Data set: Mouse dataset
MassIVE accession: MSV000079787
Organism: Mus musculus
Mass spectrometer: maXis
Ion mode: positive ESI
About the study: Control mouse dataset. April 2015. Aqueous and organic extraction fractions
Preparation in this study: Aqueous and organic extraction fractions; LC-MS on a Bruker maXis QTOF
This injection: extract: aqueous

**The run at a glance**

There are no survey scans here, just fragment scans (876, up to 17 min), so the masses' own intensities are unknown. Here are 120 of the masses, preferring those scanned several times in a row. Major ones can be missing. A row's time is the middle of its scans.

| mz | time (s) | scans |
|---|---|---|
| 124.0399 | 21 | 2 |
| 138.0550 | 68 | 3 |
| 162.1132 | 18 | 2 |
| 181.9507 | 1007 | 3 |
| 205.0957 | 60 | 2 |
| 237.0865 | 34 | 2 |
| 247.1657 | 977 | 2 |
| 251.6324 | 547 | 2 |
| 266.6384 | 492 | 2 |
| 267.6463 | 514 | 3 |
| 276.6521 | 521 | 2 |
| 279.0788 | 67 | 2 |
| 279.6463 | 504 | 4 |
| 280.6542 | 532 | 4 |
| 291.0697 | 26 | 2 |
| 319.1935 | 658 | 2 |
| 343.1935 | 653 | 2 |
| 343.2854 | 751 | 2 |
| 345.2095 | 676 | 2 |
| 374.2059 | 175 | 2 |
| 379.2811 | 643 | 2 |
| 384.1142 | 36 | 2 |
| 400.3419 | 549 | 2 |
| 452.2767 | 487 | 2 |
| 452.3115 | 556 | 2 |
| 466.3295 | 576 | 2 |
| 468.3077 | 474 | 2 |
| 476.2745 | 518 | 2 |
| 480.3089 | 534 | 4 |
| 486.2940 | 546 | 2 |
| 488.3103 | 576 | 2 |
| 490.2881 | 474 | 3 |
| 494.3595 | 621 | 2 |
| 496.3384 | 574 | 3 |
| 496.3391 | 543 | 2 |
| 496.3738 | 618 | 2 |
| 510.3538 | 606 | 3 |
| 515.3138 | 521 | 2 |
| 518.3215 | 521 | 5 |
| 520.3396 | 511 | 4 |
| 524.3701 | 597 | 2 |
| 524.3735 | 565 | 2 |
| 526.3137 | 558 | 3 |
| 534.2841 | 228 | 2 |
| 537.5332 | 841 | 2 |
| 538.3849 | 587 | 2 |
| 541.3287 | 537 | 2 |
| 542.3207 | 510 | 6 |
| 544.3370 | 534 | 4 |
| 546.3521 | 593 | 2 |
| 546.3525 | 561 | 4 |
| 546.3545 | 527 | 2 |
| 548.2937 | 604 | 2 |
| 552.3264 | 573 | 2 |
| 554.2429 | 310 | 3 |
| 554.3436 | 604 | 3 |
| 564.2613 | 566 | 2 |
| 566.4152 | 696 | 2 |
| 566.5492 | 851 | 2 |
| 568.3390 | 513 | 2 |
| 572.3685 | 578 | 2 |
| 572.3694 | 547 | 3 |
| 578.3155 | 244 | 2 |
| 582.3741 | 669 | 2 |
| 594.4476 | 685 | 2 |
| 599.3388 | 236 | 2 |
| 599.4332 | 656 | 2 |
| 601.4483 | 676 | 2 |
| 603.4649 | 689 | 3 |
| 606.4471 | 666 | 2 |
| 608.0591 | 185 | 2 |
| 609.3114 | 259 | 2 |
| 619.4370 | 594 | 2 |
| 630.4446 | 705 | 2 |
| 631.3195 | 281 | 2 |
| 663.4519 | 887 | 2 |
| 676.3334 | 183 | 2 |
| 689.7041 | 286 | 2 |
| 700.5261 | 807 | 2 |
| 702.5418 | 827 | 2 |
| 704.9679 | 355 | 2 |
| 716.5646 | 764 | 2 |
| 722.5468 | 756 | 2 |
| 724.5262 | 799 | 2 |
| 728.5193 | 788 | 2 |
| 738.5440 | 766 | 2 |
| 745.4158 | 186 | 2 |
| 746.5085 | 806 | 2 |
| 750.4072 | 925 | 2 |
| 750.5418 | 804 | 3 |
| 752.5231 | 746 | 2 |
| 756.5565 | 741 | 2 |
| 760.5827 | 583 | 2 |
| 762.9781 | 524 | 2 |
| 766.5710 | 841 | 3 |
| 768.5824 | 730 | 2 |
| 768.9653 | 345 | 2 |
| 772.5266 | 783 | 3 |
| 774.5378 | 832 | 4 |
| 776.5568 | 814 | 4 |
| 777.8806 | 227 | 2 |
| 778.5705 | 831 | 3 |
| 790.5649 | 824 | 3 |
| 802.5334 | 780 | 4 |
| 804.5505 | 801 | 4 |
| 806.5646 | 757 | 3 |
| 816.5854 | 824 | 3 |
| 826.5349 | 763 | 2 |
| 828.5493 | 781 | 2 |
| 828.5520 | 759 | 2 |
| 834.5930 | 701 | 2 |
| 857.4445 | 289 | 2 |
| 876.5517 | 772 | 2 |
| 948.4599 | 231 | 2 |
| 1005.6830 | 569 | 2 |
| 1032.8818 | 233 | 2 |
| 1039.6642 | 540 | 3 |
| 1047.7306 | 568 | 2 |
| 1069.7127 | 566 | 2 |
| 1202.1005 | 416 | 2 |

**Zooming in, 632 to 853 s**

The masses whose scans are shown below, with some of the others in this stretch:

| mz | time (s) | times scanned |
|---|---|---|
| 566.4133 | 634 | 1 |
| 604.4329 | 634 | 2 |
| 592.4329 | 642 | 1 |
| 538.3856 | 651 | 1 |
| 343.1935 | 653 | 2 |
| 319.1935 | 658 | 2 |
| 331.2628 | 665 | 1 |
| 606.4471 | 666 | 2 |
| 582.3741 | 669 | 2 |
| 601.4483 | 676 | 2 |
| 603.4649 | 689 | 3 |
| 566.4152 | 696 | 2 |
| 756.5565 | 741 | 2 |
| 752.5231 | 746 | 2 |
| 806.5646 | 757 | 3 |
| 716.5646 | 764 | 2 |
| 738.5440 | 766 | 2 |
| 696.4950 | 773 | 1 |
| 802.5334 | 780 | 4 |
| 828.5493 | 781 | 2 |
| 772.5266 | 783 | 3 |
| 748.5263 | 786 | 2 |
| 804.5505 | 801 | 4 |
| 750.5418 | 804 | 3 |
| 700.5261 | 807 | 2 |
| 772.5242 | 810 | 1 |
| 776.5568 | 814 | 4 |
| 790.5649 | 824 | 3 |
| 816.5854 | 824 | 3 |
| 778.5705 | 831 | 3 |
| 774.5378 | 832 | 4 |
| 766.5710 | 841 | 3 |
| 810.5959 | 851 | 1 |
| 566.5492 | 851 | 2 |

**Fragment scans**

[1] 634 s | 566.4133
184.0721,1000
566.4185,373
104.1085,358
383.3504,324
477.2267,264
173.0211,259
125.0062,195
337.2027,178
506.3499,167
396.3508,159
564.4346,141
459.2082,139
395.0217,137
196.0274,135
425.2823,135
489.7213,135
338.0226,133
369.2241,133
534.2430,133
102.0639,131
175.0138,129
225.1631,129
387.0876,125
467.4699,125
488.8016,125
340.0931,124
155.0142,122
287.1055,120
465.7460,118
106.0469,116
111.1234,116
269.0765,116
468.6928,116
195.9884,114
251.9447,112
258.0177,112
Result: Ion formula probably C29H61NO7P+. This scan alone may not settle the call.

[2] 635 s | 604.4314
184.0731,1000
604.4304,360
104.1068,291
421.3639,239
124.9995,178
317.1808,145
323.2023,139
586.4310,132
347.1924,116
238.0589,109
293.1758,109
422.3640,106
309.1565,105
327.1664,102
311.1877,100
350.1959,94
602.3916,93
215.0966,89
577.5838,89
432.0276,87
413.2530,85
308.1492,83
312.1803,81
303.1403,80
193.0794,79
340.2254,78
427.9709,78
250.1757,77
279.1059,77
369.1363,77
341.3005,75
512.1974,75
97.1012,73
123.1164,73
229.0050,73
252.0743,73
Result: LPC 24:2, C32H62NO7P, [M+H]+; lysophosphatidylcholine by its class-specific fragments.
Peak assignments: m/z 604.4304 C32H63NO7P+ precursor; m/z 422.3640 C26H48NO3+; m/z 340.2254 C15H35NO5P+; m/z 311.1877 C20H25NO2+•; m/z 293.1758 C17H25O4+; m/z 184.0731 C5H15NO4P+; m/z 124.9995 C2H6O4P+; m/z 123.1164 C9H15+; m/z 104.1068 C5H14NO+; m/z 97.1012 C7H13+

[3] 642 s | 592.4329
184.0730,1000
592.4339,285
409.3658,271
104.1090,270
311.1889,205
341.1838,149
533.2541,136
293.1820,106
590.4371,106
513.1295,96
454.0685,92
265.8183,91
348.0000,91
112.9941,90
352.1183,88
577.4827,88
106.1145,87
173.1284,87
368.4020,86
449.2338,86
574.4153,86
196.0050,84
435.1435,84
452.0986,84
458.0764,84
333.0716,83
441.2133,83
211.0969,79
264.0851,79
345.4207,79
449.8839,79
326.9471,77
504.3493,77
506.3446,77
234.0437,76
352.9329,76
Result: Probably PC O-23:1, C31H62NO7P, as [M+H]+. (p = 0.76).
Peak assignments: m/z 592.4339 C31H63NO7P+ precursor; m/z 409.3658 C26H49O3+; m/z 211.0969 C11H15O4+; m/z 184.0730 C5H15NO4P+

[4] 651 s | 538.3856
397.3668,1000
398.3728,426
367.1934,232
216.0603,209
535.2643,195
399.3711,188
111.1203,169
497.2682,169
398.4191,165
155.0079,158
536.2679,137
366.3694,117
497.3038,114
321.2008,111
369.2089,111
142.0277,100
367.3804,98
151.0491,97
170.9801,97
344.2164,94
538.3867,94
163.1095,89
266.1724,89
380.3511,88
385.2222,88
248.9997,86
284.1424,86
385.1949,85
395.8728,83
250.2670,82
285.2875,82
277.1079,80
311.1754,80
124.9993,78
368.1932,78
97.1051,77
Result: Fragments are those of a lysophosphatidylethanolamine. Mass fits LPE 22:0, C27H56NO7P, as [M+H]+. Branching and the place of the chain on the backbone are not determined.
Peak assignments: m/z 538.3867 C27H57NO7P+ precursor; m/z 397.3668 C25H49O3+; m/z 380.3511 C24H46NO2+

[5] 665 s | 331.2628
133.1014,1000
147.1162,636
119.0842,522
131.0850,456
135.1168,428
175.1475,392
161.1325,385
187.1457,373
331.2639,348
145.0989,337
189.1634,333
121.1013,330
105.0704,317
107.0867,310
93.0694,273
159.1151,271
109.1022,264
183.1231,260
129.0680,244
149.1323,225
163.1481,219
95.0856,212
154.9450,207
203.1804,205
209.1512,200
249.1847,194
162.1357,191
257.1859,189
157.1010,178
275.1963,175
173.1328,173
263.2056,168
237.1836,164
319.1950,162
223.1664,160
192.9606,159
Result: Composition C22H35O2+; not identified further. (p = 1.00).
Peak assignments: m/z 331.2639 C22H35O2+ precursor; m/z 249.1847 C16H25O2+ (loss of C6H10); m/z 237.1836 C15H25O2+ (loss of C7H10); m/z 203.1804 C15H23+; m/z 189.1634 C14H21+; m/z 175.1475 C13H19+; m/z 173.1328 C13H17+; m/z 163.1481 C12H19+; m/z 161.1325 C12H17+; m/z 157.1010 C12H13+; m/z 149.1323 C11H17+; m/z 147.1162 C11H15+; m/z 135.1168 C10H15+; m/z 133.1014 C10H13+; m/z 131.0850 C10H11+; m/z 121.1013 C9H13+; m/z 105.0704 C8H9+; m/z 95.0856 C7H11+; m/z 93.0694 C7H9+

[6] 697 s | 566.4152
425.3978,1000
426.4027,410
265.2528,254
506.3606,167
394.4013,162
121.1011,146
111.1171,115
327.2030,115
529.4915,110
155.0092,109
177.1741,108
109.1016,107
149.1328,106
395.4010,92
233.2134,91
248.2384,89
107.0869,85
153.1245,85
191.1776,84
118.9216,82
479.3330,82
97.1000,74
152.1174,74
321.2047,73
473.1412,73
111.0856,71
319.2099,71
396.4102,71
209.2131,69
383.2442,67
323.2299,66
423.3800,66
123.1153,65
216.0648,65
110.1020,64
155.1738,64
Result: [M+H]+ of LPE 24:0, C29H60NO7P (rule-based lipid annotation). The spectrum gives chain length, not branching or attachment site.
Peak assignments: m/z 506.3606 C26H53NO6P+ (loss of C3H8O); m/z 425.3978 C27H53O3+; m/z 423.3800 C27H51O3+; m/z 394.4013 C26H52NO+; m/z 265.2528 C18H33O+; m/z 248.2384 C17H30N+; m/z 155.0092 C3H8O5P+; m/z 149.1328 C11H17+; m/z 121.1011 C9H13+; m/z 111.1171 C8H15+; m/z 109.1016 C8H13+; m/z 97.1000 C7H13+

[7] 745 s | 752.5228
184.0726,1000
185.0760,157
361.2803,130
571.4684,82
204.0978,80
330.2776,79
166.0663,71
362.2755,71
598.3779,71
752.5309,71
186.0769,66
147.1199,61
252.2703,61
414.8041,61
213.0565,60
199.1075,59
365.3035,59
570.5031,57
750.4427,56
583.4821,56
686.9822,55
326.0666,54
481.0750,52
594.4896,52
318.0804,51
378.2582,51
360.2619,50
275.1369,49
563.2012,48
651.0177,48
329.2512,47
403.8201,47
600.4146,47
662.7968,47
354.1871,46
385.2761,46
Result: Lipid: PC 34:5 (C42H74NO8P, [M+H]+). Sum composition; the individual chains are not resolved.
Peak assignments: m/z 583.4821 C35H68O4P+; m/z 571.4684 C37H63O4+; m/z 365.3035 C23H41O3+; m/z 354.1871 C25H24NO+; m/z 330.2776 C22H36NO+; m/z 184.0726 C5H15NO4P+

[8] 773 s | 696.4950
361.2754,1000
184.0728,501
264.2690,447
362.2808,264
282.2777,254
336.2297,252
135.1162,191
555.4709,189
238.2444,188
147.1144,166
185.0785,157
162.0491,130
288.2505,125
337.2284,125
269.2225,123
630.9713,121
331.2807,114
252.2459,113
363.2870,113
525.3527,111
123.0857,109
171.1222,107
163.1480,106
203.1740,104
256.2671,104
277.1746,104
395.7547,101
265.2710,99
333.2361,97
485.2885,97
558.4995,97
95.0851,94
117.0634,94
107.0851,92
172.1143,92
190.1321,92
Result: Ion formula probably C39H71NO7P+. (p = 0.82). Class: Glycerophospholipids.
Peak assignments: m/z 282.2777 C18H36NO+; m/z 264.2690 C18H34N+; m/z 184.0728 C5H15NO4P+; m/z 163.1480 C12H19+; m/z 135.1162 C10H15+; m/z 107.0851 C8H11+; m/z 95.0851 C7H11+

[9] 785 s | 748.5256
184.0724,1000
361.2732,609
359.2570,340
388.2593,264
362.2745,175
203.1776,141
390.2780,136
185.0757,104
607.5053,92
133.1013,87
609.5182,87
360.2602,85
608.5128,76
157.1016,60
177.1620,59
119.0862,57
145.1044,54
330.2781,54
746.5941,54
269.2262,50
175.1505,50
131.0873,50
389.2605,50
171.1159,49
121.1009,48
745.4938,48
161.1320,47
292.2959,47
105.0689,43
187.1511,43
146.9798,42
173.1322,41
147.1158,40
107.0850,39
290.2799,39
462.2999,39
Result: Composition C43H75NO7P+; not identified further. (p = 1.00). Class: Glycerophospholipids.
Peak assignments: m/z 388.2593 C20H39NO4P+; m/z 361.2732 C23H37O3+; m/z 359.2570 C23H35O3+; m/z 330.2781 C22H36NO+; m/z 269.2262 C20H29+; m/z 184.0724 C5H15NO4P+; m/z 173.1322 C13H17+; m/z 171.1159 C13H15+; m/z 161.1320 C12H17+; m/z 157.1016 C12H13+; m/z 147.1158 C11H15+; m/z 133.1013 C10H13+; m/z 121.1009 C9H13+; m/z 119.0862 C9H11+; m/z 105.0689 C8H9+

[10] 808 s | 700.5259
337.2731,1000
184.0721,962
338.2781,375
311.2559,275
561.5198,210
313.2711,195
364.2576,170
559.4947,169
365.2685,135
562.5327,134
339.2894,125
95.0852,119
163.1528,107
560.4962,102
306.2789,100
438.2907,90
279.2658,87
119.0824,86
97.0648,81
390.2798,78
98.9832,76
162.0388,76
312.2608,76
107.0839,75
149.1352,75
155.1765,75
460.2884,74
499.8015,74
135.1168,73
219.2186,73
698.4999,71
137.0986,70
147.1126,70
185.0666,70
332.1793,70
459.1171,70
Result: Composition C39H75NO7P+; not identified further. (p = 0.97). Class: Glycerophospholipids. This scan alone may not settle the call.
Peak assignments: m/z 561.5198 C37H69O3+; m/z 365.2685 C22H37O4+; m/z 339.2894 C21H39O3+; m/z 337.2731 C21H37O3+; m/z 311.2559 C19H35O3+; m/z 306.2789 C20H36NO+; m/z 184.0721 C5H15NO4P+; m/z 135.1168 C10H15+; m/z 98.9832 H4O4P+; m/z 97.0648 C6H9O+; m/z 95.0852 C7H11+

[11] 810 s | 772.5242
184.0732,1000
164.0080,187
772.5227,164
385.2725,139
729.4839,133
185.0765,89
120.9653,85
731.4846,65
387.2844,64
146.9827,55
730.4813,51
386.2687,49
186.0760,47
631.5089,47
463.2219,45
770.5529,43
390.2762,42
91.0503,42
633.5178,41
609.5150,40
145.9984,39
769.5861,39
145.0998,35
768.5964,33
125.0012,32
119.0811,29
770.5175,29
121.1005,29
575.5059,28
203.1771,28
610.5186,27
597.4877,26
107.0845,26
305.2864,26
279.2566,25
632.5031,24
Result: Composition C43H76NNaO7P+; not identified further. (p = 0.94). Class: Glycerophospholipids. Another ion of the same compound would help confirm this.
Peak assignments: m/z 730.4813 C40H70NNaO7P+ (loss of C3H6); m/z 729.4839 C41H71NaO7P+ (loss of C2H5N); m/z 387.2844 C23H40NaO3+; m/z 386.2687 C24H36NO3+; m/z 164.0080 C2H8NNaO4P+

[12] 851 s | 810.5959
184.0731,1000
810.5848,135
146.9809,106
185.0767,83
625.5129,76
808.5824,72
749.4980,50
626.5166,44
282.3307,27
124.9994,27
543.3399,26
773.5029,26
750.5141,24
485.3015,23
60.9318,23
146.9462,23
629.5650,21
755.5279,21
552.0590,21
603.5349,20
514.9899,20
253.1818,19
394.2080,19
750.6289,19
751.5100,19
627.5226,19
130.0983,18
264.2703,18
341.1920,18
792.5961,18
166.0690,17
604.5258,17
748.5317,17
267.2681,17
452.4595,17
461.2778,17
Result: Likely formula C46H84NO8P ([M+H]+, ion C46H85NO8P+). (p = 0.91). Class: Glycerophospholipids.
Peak assignments: m/z 626.5166 C40H68NO4+; m/z 625.5129 C34H74O7P+; m/z 184.0731 C5H15NO4P+

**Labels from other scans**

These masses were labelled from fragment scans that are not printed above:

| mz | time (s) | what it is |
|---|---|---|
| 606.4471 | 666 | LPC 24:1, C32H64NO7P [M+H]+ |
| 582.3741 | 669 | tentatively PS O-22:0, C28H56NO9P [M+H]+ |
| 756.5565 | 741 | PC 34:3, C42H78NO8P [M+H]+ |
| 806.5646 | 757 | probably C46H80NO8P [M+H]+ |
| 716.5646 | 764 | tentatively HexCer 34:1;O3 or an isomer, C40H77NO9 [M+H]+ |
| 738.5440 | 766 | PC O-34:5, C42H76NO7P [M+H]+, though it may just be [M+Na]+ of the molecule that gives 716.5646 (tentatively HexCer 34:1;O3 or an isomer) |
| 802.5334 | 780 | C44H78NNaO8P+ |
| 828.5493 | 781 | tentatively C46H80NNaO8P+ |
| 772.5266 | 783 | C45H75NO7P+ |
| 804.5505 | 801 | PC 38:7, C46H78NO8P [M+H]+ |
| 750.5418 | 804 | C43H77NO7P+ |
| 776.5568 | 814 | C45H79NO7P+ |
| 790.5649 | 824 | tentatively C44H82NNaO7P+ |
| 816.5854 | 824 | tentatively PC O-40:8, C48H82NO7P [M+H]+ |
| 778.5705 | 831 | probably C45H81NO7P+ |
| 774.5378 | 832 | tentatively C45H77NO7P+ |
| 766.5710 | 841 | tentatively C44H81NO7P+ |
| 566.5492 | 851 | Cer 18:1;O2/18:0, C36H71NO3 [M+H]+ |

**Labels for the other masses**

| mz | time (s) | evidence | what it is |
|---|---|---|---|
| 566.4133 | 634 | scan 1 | tentatively C29H61NO7P+ |
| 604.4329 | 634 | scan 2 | LPC 24:2, C32H62NO7P [M+H]+ |
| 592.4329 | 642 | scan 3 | likely PC O-23:1, C31H62NO7P [M+H]+ |
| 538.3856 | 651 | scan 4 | LPE 22:0, C27H56NO7P [M+H]+ |
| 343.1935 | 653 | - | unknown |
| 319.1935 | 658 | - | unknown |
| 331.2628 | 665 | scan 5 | C22H35O2+ |
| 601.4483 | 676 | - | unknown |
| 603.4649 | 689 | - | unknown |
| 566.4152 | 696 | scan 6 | LPE 24:0, C29H60NO7P [M+H]+ |
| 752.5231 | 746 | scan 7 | PC 34:5, C42H74NO8P [M+H]+ |
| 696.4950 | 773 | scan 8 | tentatively C39H71NO7P+ |
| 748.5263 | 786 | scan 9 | C43H75NO7P+ |
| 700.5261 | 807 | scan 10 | probably C39H75NO7P+ |
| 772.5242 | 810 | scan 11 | probably C43H76NNaO7P+ |
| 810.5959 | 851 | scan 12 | probably C46H84NO8P [M+H]+ |